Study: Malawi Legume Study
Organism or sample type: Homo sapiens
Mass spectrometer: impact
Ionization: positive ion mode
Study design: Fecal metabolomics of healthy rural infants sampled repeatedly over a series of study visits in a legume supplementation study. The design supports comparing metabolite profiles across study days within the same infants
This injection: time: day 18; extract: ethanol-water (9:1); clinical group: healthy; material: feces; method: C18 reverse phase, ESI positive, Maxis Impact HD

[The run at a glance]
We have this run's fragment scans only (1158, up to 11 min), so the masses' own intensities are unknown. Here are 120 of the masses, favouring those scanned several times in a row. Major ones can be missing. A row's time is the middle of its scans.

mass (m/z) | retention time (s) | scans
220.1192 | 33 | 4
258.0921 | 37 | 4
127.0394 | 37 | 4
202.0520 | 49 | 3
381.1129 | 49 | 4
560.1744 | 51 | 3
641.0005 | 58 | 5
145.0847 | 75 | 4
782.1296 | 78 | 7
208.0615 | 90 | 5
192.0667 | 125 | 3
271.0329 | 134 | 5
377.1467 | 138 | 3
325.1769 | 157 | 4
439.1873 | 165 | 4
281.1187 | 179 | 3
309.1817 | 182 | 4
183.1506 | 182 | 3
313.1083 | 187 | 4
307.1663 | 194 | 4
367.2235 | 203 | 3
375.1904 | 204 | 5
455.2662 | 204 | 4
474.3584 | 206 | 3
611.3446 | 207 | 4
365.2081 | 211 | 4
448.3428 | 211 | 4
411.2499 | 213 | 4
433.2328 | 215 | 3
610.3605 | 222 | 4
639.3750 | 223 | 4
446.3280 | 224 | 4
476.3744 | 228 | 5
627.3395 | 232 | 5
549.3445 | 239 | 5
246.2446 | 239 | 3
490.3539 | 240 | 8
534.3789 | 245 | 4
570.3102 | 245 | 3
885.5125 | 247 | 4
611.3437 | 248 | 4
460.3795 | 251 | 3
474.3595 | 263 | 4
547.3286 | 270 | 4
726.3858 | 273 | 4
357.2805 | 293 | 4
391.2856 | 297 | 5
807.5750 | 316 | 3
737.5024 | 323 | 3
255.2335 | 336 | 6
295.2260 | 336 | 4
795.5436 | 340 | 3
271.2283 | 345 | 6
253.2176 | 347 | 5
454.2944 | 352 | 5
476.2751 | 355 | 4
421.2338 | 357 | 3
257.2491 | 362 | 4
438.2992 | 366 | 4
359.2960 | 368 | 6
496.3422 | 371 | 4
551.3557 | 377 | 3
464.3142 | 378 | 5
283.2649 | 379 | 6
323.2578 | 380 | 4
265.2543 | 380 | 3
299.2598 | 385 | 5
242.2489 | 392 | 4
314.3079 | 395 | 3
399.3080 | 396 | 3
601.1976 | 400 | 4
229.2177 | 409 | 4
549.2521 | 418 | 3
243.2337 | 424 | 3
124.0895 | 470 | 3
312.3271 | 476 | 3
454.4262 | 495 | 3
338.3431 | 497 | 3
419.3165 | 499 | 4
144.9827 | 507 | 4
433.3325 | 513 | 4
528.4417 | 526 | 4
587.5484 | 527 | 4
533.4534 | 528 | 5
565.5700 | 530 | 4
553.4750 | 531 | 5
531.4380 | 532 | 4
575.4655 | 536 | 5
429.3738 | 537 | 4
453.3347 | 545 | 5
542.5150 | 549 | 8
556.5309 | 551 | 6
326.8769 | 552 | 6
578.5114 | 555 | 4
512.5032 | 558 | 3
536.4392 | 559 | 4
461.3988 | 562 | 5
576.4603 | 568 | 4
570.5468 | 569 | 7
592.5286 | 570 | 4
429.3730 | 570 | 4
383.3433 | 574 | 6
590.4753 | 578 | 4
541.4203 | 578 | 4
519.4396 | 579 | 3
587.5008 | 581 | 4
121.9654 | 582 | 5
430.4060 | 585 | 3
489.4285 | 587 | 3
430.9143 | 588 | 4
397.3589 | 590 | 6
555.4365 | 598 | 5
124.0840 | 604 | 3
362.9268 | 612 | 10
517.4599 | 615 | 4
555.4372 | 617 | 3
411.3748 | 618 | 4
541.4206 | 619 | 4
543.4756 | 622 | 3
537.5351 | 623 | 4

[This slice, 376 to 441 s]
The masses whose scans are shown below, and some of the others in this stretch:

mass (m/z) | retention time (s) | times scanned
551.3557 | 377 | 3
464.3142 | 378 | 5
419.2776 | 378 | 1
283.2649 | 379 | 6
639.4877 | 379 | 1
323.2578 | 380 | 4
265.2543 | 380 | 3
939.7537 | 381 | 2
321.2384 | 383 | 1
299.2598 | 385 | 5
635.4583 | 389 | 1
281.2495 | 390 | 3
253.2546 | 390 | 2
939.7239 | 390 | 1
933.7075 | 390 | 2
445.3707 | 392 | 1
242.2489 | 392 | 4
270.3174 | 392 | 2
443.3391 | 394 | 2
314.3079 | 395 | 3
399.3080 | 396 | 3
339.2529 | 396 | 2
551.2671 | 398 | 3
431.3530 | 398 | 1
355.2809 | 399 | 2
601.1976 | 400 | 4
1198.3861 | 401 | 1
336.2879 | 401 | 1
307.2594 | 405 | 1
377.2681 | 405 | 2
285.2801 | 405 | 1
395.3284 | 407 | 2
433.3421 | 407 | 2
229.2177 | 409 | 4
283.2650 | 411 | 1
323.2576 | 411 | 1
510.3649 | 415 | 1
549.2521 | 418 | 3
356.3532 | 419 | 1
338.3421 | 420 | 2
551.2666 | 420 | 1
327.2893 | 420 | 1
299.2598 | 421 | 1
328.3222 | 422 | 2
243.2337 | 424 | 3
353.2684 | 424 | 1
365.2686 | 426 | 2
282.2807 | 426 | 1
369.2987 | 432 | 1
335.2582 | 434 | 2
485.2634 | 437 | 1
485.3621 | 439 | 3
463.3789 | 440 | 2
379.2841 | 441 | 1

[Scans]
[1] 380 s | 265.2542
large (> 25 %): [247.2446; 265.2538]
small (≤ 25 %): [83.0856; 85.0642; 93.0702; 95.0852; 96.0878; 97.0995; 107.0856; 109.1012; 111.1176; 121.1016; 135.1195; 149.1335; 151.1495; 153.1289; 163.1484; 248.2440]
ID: The ion is C18H33O+. Estimated probability 1.00.
Annotated peaks:
83.0856: C6H11+
85.0642: C5H9O+
93.0702: C7H9+
95.0852: C7H11+
107.0856: C8H11+
109.1012: C8H13+
111.1176: C8H15+
121.1016: C9H13+
149.1335: C11H17+
151.1495: C11H19+
163.1484: C12H19+
265.2538: C18H33O+ (precursor)

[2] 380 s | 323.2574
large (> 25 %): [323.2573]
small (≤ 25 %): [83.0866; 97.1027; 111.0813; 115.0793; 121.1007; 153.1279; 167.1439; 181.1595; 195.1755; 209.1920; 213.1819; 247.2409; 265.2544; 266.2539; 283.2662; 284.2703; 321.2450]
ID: Ion formula probably C18H36NaO3+.

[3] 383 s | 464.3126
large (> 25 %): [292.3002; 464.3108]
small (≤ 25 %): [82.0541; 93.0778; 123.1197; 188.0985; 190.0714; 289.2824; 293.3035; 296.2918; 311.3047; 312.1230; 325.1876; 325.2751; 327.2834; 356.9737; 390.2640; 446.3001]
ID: The ion is C23H47NO6P+. This scan alone may not settle the call.

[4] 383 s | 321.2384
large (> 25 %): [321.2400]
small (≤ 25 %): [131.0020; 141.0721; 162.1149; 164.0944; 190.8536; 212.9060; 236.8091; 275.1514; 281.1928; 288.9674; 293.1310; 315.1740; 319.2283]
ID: Ion formula probably C18H34NaO3+. This scan alone may not settle the call.

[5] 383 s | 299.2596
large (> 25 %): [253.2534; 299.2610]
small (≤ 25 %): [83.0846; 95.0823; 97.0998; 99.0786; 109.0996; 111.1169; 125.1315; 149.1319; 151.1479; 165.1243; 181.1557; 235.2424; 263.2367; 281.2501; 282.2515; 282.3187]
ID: Ion formula probably C18H35O3+. This scan alone may not settle the call.

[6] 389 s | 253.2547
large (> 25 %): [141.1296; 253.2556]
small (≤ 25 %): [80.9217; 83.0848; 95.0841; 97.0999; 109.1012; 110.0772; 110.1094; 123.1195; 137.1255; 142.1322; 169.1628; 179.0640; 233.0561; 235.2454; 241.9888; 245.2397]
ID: Precursor loses H2O to 235.2454. Small ions: 109.1012 C8H13+.

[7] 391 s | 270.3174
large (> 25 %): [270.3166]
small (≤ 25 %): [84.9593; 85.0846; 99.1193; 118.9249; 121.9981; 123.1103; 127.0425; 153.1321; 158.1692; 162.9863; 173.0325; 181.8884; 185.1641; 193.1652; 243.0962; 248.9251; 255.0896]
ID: The ion is C18H40N+. This scan alone may not settle the call.

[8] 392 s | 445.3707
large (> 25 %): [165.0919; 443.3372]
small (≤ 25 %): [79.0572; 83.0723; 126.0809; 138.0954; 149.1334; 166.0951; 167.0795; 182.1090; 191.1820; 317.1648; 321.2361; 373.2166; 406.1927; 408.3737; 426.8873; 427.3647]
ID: The ion is C29H49O3+. This scan alone may not settle the call.

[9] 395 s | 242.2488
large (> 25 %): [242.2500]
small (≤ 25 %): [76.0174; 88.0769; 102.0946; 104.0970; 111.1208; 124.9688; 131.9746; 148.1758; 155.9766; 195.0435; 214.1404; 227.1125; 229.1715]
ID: Ion formula probably C15H32NO+. This scan alone may not settle the call.

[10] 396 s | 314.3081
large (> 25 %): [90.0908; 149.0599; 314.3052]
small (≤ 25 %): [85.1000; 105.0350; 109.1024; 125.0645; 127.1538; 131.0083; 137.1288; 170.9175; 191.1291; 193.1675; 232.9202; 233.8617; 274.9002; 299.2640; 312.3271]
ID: Ion formula probably C19H40NO2+. This scan alone may not settle the call.

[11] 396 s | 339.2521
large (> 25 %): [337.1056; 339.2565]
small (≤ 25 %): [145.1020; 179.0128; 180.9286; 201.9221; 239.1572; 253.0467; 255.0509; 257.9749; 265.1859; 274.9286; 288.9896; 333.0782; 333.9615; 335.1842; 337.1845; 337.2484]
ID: Ion formula probably C20H35O4+. This scan alone may not settle the call. Much of the strong signal is not assigned to this ion.

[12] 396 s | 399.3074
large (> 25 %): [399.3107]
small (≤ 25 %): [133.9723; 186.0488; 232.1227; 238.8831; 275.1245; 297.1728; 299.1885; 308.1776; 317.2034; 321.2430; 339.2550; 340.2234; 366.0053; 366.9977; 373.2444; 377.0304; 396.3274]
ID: Ion formula probably C21H44NaO5+. This ion alone may not settle the call.

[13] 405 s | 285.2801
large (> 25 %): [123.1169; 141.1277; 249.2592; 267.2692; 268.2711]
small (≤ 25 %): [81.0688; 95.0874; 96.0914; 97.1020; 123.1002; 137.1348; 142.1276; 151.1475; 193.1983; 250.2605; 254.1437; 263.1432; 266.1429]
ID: Likely formula C18H36O2 ([M+H]+, ion C18H37O2+). Estimated probability 0.82.
Annotated peaks:
81.0688: C6H9+
97.1020: C7H13+
123.1169: C9H15+
141.1277: C9H17O+
151.1475: C11H19+
249.2592: C18H33+ loss of 2 H2O
267.2692: C18H35O+ loss of H2O

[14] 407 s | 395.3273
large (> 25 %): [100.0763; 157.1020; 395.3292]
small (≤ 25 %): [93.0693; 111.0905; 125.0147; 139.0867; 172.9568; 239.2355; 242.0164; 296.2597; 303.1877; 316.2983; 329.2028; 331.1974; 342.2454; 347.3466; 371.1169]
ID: Ion formula probably C23H43N2O3+. Estimated probability 0.84.
Annotated peaks:
93.0693: C7H9+
100.0763: C5H10NO+
111.0905: C6H11N2+
139.0867: C7H11N2O+
157.1020: C12H13+
239.2355: C16H31O+
296.2597: C18H34NO2+ loss of C5H9NO
316.2983: C22H38N+ loss of CH5NO3
395.3292: C23H43N2O3+ (precursor)

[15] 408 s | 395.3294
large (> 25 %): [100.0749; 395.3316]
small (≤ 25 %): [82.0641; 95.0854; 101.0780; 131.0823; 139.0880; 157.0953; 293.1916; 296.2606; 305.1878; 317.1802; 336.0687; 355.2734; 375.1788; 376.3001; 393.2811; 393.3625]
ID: Ranked ion formulas (unconfirmed): C23H43N2O3+, score 0.09. Small ions: 95.0854 C7H11+.

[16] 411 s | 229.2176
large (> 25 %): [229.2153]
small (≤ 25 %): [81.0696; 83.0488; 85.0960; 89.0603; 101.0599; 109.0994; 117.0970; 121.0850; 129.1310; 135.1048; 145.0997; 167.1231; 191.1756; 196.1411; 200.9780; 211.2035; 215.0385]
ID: The ion is C14H29O2+. This scan alone may not settle the call.

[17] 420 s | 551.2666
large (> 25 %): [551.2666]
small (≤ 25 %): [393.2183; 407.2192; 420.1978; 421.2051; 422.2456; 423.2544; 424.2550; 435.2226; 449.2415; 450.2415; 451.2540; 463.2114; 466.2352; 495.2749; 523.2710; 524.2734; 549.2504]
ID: Precursor loses CO to 523.2710.

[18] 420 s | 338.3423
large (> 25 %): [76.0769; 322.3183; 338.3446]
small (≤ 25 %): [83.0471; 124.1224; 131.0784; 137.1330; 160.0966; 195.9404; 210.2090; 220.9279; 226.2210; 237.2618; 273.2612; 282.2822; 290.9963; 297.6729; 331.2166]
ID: Ion formula probably C22H44NO+.

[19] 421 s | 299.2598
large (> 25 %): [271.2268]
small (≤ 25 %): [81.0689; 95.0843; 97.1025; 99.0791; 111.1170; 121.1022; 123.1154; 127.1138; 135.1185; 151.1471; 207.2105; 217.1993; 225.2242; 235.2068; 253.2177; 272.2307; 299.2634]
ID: Likely formula C18H34O3 ([M+H]+, ion C18H35O3+). Estimated probability 0.84.
Annotated peaks:
81.0689: C6H9+
95.0843: C7H11+
97.1025: C7H13+
111.1170: C8H15+
121.1022: C9H13+
151.1471: C11H19+
207.2105: C15H27+ loss of C3H8O3
235.2068: C16H27O+
253.2177: C16H29O2+ loss of C2H6O
271.2268: C16H31O3+ loss of C2H4

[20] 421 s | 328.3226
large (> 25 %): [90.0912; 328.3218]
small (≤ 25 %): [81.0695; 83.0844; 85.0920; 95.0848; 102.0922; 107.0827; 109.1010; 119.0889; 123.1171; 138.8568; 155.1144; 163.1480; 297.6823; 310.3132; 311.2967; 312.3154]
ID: Likely formula C20H41NO2 ([M+H]+, ion C20H42NO2+). Estimated probability 0.83.
Annotated peaks:
81.0695: C6H9+
83.0844: C6H11+
90.0912: C4H12NO+
95.0848: C7H11+
102.0922: C5H12NO+
109.1010: C8H13+
123.1171: C9H15+
311.2967: C20H39O2+ loss of NH3
328.3218: C20H42NO2+ (precursor)

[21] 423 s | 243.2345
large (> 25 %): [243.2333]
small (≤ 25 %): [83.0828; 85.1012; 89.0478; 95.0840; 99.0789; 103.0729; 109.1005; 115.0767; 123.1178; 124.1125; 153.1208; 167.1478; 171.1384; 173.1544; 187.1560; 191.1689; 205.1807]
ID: Small ions: 115.0767 C6H11O2+.

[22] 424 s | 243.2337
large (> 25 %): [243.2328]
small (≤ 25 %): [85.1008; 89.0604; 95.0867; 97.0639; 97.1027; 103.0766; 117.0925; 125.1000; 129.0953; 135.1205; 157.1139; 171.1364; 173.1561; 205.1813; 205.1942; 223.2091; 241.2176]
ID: Ion formula probably C15H31O2+.

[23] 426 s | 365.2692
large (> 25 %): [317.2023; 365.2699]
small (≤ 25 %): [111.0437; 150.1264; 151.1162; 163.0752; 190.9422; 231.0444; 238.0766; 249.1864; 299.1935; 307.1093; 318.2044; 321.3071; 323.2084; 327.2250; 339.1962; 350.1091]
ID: Ion formula probably C22H37O4+. This scan alone may not settle the call.

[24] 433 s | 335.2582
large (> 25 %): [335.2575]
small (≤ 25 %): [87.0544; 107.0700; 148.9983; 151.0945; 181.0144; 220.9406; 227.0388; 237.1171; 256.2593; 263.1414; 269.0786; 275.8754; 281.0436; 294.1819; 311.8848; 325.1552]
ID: Ion formula probably C19H36NaO3+. This ion alone may not settle the call.

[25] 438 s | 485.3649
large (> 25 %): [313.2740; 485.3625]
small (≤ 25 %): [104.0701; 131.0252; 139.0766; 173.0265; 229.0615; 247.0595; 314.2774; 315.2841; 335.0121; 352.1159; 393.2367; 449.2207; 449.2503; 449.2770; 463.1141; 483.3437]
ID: Ion formula probably C31H49O4+. This scan alone may not settle the call. Estimated probability 0.76.
Annotated peaks:
313.2740: C19H37O3+
485.3625: C31H49O4+ (precursor)

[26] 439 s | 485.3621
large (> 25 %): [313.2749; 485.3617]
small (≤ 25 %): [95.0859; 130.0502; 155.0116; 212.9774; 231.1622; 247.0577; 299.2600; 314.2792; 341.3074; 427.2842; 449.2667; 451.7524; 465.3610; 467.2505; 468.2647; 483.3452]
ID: Ion formula probably C31H49O4+. This scan alone may not settle the call. Estimated probability 0.76.
Annotated peaks:
95.0859: C7H11+
299.2600: C18H35O3+
313.2749: C19H37O3+
485.3617: C31H49O4+ (precursor)

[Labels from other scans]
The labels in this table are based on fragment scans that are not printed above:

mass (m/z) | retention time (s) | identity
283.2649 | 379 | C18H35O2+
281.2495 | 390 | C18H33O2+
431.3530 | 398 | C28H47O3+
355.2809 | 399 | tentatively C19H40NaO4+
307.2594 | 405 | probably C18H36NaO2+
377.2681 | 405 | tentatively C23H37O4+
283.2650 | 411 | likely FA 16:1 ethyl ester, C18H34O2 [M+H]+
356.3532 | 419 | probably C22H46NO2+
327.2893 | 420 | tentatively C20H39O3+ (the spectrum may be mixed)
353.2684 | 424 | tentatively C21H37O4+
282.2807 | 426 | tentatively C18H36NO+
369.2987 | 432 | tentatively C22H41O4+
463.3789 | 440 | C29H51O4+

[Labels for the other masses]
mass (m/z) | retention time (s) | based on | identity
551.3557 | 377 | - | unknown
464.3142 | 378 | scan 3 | probably C23H47NO6P+
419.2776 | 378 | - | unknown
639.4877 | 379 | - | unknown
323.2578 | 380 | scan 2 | tentatively C18H36NaO3+
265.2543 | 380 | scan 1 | C18H33O+
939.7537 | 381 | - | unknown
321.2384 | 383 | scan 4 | tentatively C18H34NaO3+
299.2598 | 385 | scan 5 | tentatively C18H35O3+
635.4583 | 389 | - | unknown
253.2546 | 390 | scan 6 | unknown
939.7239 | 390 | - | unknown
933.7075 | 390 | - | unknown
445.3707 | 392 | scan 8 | probably C29H49O3+
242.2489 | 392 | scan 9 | tentatively C15H32NO+
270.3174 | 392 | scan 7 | probably C18H40N+
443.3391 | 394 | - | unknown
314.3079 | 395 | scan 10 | tentatively C19H40NO2+
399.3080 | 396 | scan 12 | tentatively C21H44NaO5+
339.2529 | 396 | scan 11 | tentatively C20H35O4+ (the spectrum may be mixed)
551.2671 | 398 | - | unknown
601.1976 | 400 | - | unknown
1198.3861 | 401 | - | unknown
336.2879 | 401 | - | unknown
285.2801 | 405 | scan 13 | probably C18H36O2 [M+H]+
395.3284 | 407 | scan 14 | tentatively C23H43N2O3+
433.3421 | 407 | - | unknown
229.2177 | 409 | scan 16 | probably C14H29O2+
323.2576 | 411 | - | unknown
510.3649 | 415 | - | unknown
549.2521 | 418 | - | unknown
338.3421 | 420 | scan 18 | tentatively C22H44NO+
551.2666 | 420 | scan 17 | unknown
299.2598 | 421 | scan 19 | probably C18H34O3 [M+H]+
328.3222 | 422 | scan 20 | probably C20H41NO2 [M+H]+
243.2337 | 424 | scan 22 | tentatively C15H31O2+
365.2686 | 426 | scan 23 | tentatively C22H37O4+
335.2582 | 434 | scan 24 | tentatively C19H36NaO3+
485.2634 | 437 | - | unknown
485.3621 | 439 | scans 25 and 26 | tentatively C31H49O4+
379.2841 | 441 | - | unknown